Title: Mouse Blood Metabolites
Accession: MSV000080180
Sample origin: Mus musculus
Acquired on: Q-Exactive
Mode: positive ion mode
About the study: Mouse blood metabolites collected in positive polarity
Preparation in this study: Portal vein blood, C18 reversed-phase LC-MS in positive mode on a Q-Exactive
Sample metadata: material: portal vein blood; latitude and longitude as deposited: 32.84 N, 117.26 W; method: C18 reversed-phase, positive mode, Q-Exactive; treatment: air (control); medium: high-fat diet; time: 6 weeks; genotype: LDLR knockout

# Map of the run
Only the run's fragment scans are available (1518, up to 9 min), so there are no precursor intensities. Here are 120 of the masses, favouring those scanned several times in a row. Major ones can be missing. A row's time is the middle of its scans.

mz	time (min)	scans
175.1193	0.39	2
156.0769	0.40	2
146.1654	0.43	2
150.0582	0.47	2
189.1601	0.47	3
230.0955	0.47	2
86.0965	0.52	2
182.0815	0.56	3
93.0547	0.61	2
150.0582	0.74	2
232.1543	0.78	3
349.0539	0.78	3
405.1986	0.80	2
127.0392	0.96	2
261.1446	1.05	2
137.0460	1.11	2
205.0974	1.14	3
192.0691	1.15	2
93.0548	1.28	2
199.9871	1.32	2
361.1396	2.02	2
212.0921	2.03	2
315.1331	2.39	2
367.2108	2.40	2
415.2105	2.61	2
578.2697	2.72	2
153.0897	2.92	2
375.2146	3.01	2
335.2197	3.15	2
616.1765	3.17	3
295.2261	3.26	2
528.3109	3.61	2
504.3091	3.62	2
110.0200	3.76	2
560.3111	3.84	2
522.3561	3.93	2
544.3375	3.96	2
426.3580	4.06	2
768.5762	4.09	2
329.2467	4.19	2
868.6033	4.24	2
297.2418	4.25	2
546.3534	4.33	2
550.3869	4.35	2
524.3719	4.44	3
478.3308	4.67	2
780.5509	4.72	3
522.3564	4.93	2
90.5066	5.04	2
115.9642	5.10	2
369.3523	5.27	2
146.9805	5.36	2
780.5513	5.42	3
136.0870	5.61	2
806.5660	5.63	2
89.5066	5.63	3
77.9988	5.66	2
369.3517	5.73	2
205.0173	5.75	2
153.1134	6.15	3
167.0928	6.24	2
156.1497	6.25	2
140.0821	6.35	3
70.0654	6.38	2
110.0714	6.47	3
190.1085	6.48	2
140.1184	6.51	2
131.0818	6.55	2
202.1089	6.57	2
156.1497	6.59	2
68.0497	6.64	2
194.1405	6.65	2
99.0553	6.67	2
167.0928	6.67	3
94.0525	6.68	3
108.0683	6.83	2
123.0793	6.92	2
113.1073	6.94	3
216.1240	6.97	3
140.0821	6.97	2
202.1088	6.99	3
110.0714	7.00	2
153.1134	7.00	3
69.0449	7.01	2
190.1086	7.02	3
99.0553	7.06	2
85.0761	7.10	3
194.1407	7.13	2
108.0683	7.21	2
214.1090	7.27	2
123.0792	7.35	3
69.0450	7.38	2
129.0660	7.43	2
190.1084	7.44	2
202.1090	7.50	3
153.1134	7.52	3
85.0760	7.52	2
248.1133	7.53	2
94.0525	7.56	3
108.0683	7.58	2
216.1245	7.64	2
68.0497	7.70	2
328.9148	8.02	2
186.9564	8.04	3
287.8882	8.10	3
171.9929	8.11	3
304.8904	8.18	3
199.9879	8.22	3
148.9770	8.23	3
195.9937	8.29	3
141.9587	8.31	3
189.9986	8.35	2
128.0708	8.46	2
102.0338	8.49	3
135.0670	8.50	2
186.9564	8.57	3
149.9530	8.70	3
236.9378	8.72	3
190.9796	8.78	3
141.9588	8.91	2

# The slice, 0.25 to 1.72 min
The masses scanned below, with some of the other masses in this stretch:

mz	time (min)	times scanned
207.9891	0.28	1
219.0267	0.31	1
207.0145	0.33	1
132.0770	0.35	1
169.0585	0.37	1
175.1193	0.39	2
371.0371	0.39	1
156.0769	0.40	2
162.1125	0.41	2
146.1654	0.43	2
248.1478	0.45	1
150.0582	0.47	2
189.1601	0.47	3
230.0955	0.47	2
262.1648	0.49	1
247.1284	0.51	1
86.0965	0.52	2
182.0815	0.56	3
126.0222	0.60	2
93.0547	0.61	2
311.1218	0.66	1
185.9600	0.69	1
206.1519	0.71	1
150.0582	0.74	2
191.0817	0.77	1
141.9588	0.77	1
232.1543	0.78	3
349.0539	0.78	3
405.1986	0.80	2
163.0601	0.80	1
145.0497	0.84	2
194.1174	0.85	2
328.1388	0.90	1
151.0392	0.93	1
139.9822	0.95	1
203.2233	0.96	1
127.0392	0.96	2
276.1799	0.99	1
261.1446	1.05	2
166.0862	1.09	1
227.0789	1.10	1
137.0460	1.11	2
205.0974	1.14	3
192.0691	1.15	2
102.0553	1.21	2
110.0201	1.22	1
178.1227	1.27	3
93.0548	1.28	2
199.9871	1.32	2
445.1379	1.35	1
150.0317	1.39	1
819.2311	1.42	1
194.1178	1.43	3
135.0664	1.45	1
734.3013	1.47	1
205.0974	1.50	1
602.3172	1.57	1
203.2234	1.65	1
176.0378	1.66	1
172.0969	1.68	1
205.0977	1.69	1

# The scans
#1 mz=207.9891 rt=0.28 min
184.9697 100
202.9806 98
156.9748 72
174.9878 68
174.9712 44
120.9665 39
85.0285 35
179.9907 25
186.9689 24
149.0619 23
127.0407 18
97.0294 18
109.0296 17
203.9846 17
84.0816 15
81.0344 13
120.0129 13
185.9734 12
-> Reads as inorganic or metal-containing ion. Estimated probability 0.80.

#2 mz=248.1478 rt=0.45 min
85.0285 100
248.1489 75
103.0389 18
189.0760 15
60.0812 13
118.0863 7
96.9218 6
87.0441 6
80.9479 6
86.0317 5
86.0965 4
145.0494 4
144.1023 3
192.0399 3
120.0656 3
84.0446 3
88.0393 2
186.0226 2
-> C11H21NO5, [M+H]+: CAR 4:0;O or an isomer (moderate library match). The places of the oxygens and of any double bond are not determined.
Peak assignments: 60.0812: C3H10N+; 85.0285: C4H5O2+; 103.0389: C4H7O3+; 144.1023: C7H14NO2+; 189.0760: C8H13O5+ loss of C3H9N; 248.1489: C11H22NO5+ (precursor)

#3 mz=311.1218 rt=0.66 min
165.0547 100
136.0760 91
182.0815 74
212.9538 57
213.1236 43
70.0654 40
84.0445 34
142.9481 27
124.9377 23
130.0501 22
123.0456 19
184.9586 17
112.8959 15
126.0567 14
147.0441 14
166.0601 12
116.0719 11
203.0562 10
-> Best structure, with high confidence: Glutamyltyrosine, NC(CCC(=O)NC(Cc1ccc(O)cc1)C(=O)O)C(=O)O (C14H18N2O6, [M+H]+). Estimated probability 0.92. Class: Carboxylic acids and derivatives.
Possible structures for C14H18N2O6 [M+H]+ (probability): Glutamyltyrosine, NC(CCC(=O)NC(Cc1ccc(O)cc1)C(=O)O)C(=O)O: 0.92; other: 0.08
Peak assignments: 70.0654: C4H8N+; 84.0445: C4H6NO+; 116.0719: C5H10NO2+; 130.0501: C5H8NO3+ (piece *C(=O)CCC(N)C(=O)O); 136.0760: C8H10NO+ tyrosine immonium; 147.0441: C9H7O2+; 165.0547: C9H9O3+ (piece *C(Cc1ccc(O)cc1)C(=O)O); 182.0815: C9H12NO3+ (piece *NC(Cc1ccc(O)cc1)C(=O)O); 203.0562: C8H11O6+; 213.1236: C10H17N2O3+ loss of C4H2O3

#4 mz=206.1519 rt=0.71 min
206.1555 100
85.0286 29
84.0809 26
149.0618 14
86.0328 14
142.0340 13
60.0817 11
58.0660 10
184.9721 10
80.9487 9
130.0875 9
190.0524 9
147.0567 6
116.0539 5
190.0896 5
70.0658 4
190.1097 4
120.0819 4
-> Small ions: 130.0875 C6H12NO2+, 84.0809 C5H10N+, 70.0658 C4H8N+, 60.0817 C3H10N+, 58.0660 C3H8N+.

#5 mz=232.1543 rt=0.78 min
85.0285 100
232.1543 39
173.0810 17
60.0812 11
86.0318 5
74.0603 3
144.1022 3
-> CAR 4:0, C11H21NO4, [M+H]+ (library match).
Peak assignments: 60.0812: C3H10N+; 85.0285: C4H5O2+; 144.1022: C7H14NO2+ loss of C4H8O2; 173.0810: C8H13O4+ loss of C3H9N; 232.1543: C11H22NO4+ (precursor)

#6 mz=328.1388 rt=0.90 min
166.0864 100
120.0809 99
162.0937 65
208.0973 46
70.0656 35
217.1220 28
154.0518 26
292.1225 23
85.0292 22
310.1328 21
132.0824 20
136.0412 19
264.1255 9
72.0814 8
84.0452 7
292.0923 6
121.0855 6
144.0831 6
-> C15H22NO7+; most likely C15H21NO7 as [M+H]+. No structure assigned. Estimated probability 0.95.
Possible structures for C15H21NO7 [M+H]+ (probability): O=C(O)C(Cc1ccccc1)NC1OC(CO)C(O)C(O)C1O (in silico): 0.18; O=CC(NC(Cc1ccccc1)C(=O)O)C(O)C(O)C(O)CO: 0.07; other: 0.75
Peak assignments: 70.0656: C4H8N+; 72.0814: C4H10N+; 84.0452: C4H6NO+; 85.0292: C4H5O2+; 120.0809: C8H10N+; 166.0864: C9H12NO2+; 208.0973: C11H14NO3+; 217.1220: C14H17O2+

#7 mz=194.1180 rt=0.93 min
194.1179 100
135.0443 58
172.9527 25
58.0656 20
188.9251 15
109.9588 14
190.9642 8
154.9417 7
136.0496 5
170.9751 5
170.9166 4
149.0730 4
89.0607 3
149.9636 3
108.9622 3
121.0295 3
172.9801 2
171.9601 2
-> The ion is C11H16NO2+. Estimated probability 0.99.
Peak assignments: 58.0656: C3H8N+; 121.0295: C7H5O2+ loss of C4H11N; 135.0443: C8H7O2+ loss of C3H9N; 194.1179: C11H16NO2+ (precursor)

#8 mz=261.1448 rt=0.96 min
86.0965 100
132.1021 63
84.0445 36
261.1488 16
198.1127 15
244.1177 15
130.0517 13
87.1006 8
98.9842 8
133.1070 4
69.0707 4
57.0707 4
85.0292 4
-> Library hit: gamma-Glutamylleucine; C11H20N2O5; [M+H]+; C(C(C)C)C(N=C(O)CCC(N)C(=O)O)C(=O)O. A positional isomer or stereoisomer could give the same spectrum.
Peak assignments: 84.0445: C4H6NO+; 86.0965: C5H12N+; 130.0517: C8H6N2+•; 132.1021: C6H14NO2+; 198.1127: C10H16NO3+ loss of CH5NO2; 244.1177: C11H18NO5+ loss of NH3

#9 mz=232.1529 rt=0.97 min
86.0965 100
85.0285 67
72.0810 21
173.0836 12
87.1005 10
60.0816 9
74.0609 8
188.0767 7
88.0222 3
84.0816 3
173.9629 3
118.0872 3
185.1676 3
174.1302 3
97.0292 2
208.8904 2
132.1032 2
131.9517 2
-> The ion is C11H22NO4+. Estimated probability 1.00.
Peak assignments: 60.0816: C3H10N+; 72.0810: C4H10N+; 74.0609: C3H8NO+; 85.0285: C4H5O2+; 86.0965: C5H12N+

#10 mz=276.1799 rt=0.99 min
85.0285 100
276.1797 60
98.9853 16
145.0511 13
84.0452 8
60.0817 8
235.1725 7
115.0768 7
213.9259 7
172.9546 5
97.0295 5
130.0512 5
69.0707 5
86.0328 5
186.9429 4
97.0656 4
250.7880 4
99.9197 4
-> Fragments are those of a acylcarnitine. Mass fits CAR 6:0;O, C13H25NO5, as [M+H]+.
Peak assignments: 60.0817: C3H10N+; 69.0707: C5H9+; 84.0452: C4H6NO+; 85.0285: C4H5O2+; 97.0295: C5H5O2+; 97.0656: C6H9O+; 130.0512: C5H8NO3+; 276.1797: C13H26NO5+ (precursor)

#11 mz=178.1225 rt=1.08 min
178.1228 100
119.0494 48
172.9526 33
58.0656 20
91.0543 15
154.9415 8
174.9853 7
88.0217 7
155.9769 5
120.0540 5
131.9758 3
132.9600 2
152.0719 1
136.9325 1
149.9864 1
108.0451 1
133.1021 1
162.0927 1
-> The ion is C11H16NO+. Estimated probability 0.99. Class: Benzene and substituted derivatives.
Possible structures for C11H16NO [M]+ (probability): (2-formylphenyl)methyl-trimethylazanium, C[N+](C)(C)Cc1ccccc1C=O: 0.28; (3-formylphenyl)methyl-trimethylazanium, C[N+](C)(C)Cc1cccc(C=O)c1: 0.22; trimethyl(phenacyl)azanium, C[N+](C)(C)CC(=O)c1ccccc1: 0.10; other: 0.40
Peak assignments: 58.0656: C3H8N+; 91.0543: C7H7+ loss of C4H9NO; 119.0494: C8H7O+ loss of C3H9N; 178.1228: C11H16NO+ (precursor)

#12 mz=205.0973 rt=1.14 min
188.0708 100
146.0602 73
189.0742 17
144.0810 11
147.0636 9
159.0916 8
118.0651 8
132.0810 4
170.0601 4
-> [M+H]+, C11H12N2O2, NC(Cc1c[nH]c2ccccc12)C(=O)O, Tryptophan [level 2] Ambiguous: O=C(O)CNCc1c[nH]c2ccccc12 fits too.
Peak assignments: 118.0651: C8H8N+ loss of C3H5NO2; 132.0810: C9H10N+ loss of C2H3NO2; 144.0810: C10H10N+ loss of CH3NO2; 146.0602: C9H8NO+ loss of C2H5NO; 159.0916: C10H11N2+ loss of CH2O2; 170.0601: C11H8NO+ loss of H2O + NH3; 188.0708: C11H10NO2+ loss of NH3

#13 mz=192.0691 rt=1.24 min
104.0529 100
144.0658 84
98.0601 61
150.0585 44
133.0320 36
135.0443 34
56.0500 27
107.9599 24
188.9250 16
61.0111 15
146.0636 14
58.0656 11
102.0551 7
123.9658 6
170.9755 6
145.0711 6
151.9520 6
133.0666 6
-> Formula C7H13NO3S, ion [M+H]+. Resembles N-acetyl-dl-methionine (C(CC(NC(C)=O)C(=O)O)SC) but not peak for peak; possibly an isomer. Could also be CCCC(=O)NC(CS)C(=O)O.
Peak assignments: 56.0500: C3H6N+; 58.0656: C3H8N+; 61.0111: C2H5S+; 98.0601: C5H8NO+ loss of C2H6O2S; 102.0551: C4H8NO2+ loss of C3H6OS; 104.0529: C4H10NS+ loss of C3H4O3; 133.0320: C5H9O2S+ loss of C2H5NO; 144.0658: C6H10NO3+ loss of CH4S; 146.0636: C6H12NOS+ loss of CH2O2; 150.0585: C5H12NO2S+ loss of C2H2O

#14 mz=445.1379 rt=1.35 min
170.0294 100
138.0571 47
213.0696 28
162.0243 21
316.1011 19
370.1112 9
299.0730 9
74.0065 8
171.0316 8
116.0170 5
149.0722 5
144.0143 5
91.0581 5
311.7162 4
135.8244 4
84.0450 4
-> C17H25N4O8S+; most likely C17H24N4O8S as [M+H]+. No structure assigned. Estimated probability 0.95.
Possible structures for C17H24N4O8S [M+H]+ (probability): NC(CCC(=O)NC(CSCCCN1C(=O)C=CC1=O)C(=O)NCC(=O)O)C(=O)O (in silico): 0.15; CC1=CC(=O)N(CCSCC(NC(=O)CCC(N)C(=O)O)C(=O)NCC(=O)O)C1=O (in silico): 0.03; other: 0.82
Peak assignments: 74.0065: C2H4NS+; 91.0581: C4H11S+; 116.0170: C4H6NOS+; 149.0722: C8H9N2O+; 162.0243: C8H6N2S+•; 170.0294: C3H8NO7+

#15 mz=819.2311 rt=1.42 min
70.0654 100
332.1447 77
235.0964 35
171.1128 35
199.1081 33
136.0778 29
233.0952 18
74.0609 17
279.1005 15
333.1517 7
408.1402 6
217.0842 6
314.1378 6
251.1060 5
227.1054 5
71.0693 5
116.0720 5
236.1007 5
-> Small ions: 74.0609 C3H8NO+, 70.0654 C4H8N+.

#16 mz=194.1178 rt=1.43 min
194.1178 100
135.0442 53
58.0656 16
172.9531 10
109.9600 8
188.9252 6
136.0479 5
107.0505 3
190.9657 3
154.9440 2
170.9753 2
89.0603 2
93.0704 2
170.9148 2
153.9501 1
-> The ion is C11H16NO2+. Estimated probability 0.99.
Possible structures for C11H16NO2 [M]+ (probability): (4-carboxyphenyl)methyl-trimethylazanium, C[N+](C)(C)Cc1ccc(C(=O)O)cc1: 0.15; C[N+](C)(C)CC(=O)c1ccc(O)cc1 (in silico): 0.07; other: 0.78
Peak assignments: 58.0656: C3H8N+; 135.0442: C8H7O2+ loss of C3H9N; 194.1178: C11H16NO2+ (precursor)

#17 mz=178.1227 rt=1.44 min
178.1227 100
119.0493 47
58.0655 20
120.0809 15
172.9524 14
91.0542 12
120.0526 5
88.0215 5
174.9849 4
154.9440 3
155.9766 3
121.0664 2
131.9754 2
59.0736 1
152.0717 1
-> The ion is C11H16NO+. Estimated probability 0.99.
Possible structures for C11H16NO [M]+ (probability): (2-formylphenyl)methyl-trimethylazanium, C[N+](C)(C)Cc1ccccc1C=O: 0.28; (3-formylphenyl)methyl-trimethylazanium, C[N+](C)(C)Cc1cccc(C=O)c1: 0.22; trimethyl(phenacyl)azanium, C[N+](C)(C)CC(=O)c1ccccc1: 0.10; other: 0.40
Peak assignments: 58.0655: C3H8N+; 91.0542: C7H7+ loss of C4H9NO; 119.0493: C8H7O+ loss of C3H9N; 120.0809: C8H10N+ loss of C3H6O; 178.1227: C11H16NO+ (precursor)

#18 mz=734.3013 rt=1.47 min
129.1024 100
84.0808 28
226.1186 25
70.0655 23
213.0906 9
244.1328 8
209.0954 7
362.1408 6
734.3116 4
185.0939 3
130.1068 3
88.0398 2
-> The ion is C29H48N7O13S+. Estimated probability 0.95.
Peak assignments: 70.0655: C4H8N+; 84.0808: C5H10N+; 129.1024: C6H13N2O+; 226.1186: C10H16N3O3+; 734.3116: C29H48N7O13S+ (precursor)

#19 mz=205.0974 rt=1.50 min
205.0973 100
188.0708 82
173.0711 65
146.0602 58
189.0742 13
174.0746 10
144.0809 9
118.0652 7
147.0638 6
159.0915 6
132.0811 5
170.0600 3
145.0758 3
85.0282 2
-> The ion is C11H13N2O2+. Estimated probability 1.00.
Peak assignments: 118.0652: C8H8N+ loss of C3H5NO2; 132.0811: C9H10N+ loss of C2H3NO2; 144.0809: C10H10N+ loss of CH3NO2; 146.0602: C9H8NO+ loss of C2H5NO; 159.0915: C10H11N2+ loss of CH2O2; 173.0711: C10H9N2O+ loss of CH4O; 188.0708: C11H10NO2+ loss of NH3; 205.0973: C11H13N2O2+ (precursor)

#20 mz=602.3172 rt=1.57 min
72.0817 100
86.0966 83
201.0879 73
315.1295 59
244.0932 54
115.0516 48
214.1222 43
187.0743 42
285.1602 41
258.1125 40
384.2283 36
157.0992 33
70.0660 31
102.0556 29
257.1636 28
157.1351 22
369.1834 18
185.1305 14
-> Small ions: 102.0556 C4H8NO2+, 86.0966 C5H12N+, 72.0817 C4H10N+, 70.0660 C4H8N+.

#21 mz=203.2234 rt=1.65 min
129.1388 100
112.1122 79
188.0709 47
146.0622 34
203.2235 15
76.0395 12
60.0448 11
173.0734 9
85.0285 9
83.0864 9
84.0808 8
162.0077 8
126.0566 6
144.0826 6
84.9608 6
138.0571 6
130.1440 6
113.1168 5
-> [M+H]+ of C10H26N4, probably Spermine, NCCCNCCCCNCCCN. Some main peaks are unassigned, so the spectrum may be mixed.

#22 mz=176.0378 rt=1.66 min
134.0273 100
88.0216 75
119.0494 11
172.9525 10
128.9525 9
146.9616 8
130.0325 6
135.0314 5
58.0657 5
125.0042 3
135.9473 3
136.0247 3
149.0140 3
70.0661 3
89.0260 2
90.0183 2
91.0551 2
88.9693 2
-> [M+H]+ of C6H9NO3S, probably CC(=O)N1CSCC1C(=O)O. Estimated probability 0.72.
Possible structures for C6H9NO3S [M+H]+ (probability): CC(=O)N1CSCC1C(=O)O: 0.72; other: 0.28
Peak assignments: 58.0657: C3H8N+; 88.0216: C3H6NS+ loss of C3H4O3; 130.0325: C5H8NOS+ loss of CH2O2; 134.0273: C4H8NO2S+ loss of C2H2O

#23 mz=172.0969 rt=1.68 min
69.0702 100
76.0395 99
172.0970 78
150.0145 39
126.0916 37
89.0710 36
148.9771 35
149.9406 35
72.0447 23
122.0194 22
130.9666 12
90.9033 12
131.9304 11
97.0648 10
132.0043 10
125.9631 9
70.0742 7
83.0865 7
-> Best ion formula, uncertain: C8H14NO3+. This ion alone may not settle the call. Estimated probability 0.76.
Peak assignments: 69.0702: C5H9+; 72.0447: C3H6NO+; 76.0395: C2H6NO2+ loss of C6H8O; 83.0865: C6H11+ loss of C2H3NO3; 97.0648: C6H9O+ loss of C2H5NO2; 126.0916: C7H12NO+ loss of CH2O2; 172.0970: C8H14NO3+ (precursor)

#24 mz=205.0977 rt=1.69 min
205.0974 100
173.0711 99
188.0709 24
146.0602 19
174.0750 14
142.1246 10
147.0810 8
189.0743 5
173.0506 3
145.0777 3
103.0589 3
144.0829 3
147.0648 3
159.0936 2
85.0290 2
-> C11H13N2O2+; most likely C11H12N2O2 as [M+H]+. No structure assigned. Estimated probability 0.90.
Peak assignments: 146.0602: C9H8NO+ loss of C2H5NO; 147.0810: C10H11O+ loss of CH2N2O; 173.0711: C10H9N2O+ loss of CH4O; 188.0709: C11H10NO2+ loss of NH3; 205.0974: C11H13N2O2+ (precursor)

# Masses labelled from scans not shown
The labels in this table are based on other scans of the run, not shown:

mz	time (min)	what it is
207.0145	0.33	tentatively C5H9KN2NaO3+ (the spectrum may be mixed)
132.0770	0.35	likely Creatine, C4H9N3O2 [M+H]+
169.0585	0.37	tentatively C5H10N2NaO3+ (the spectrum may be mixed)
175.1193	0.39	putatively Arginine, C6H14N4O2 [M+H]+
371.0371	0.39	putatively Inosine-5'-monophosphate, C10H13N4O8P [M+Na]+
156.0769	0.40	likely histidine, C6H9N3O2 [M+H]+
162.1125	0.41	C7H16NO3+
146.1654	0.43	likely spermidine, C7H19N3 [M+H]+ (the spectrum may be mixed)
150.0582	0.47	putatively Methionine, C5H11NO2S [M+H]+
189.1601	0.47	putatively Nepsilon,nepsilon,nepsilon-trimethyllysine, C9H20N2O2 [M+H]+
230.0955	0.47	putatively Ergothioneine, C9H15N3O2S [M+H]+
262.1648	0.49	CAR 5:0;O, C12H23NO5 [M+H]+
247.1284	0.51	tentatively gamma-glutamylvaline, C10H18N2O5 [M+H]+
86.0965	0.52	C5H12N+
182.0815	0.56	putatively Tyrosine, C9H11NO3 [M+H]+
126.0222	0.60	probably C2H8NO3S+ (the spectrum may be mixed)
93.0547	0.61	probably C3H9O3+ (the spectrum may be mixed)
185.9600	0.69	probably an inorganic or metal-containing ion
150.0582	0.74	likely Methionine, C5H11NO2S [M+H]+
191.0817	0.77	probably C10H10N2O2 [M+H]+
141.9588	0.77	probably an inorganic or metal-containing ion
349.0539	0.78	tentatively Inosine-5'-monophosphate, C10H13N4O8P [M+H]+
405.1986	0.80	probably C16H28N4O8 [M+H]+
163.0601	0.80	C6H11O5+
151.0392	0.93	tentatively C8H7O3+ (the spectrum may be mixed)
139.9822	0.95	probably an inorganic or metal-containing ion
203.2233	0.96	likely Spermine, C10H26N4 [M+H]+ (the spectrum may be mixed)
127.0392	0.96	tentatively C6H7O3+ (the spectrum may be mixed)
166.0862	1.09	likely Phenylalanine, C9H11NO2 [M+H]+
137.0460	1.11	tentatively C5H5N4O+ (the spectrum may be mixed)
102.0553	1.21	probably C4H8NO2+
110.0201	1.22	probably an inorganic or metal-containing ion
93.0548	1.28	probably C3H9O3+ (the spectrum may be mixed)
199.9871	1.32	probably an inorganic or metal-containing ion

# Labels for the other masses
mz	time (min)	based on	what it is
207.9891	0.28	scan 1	probably an inorganic or metal-containing ion
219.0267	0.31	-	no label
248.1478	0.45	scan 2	tentatively CAR 4:0;O or an isomer, C11H21NO5 [M+H]+
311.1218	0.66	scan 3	Glutamyltyrosine, C14H18N2O6 [M+H]+
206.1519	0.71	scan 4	no label
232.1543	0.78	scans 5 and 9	putatively CAR 4:0, C11H21NO4 [M+H]+
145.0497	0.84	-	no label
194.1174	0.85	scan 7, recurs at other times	C11H16NO2+ (perhaps background, or a peak's tail)
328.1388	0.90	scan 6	probably C15H21NO7 [M+H]+
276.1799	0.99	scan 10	CAR 6:0;O, C13H25NO5 [M+H]+
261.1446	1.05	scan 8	putatively gamma-Glutamylleucine or an isomer, C11H20N2O5 [M+H]+
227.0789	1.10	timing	probably [M+Na]+ of the molecule that gives 205.0974 (putatively Tryptophan or an isomer)
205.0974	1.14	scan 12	putatively Tryptophan or an isomer, C11H12N2O2 [M+H]+
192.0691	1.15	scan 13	tentatively N-acetyl-dl-methionine or an isomer, C7H13NO3S [M+H]+
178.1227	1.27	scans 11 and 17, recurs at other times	C11H16NO+ (perhaps background, or a peak's tail)
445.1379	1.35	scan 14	probably C17H24N4O8S [M+H]+
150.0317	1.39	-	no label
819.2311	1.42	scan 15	no label
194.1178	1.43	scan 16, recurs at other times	C11H16NO2+ (perhaps background, or a peak's tail)
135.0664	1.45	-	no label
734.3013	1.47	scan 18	C29H48N7O13S+
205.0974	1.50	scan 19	C11H13N2O2+
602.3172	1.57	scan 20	no label
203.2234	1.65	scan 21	likely Spermine, C10H26N4 [M+H]+ (the spectrum may be mixed)
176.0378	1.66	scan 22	likely CC(=O)N1CSCC1C(=O)O, C6H9NO3S [M+H]+
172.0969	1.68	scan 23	tentatively C8H14NO3+
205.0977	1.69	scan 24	probably C11H12N2O2 [M+H]+

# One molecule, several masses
- At 1.14 min, 2 masses probably come from one molecule, putatively Tryptophan or an isomer (C11H12N2O2): 205.0974 [M+H]+ and 227.0789 [M+Na]+.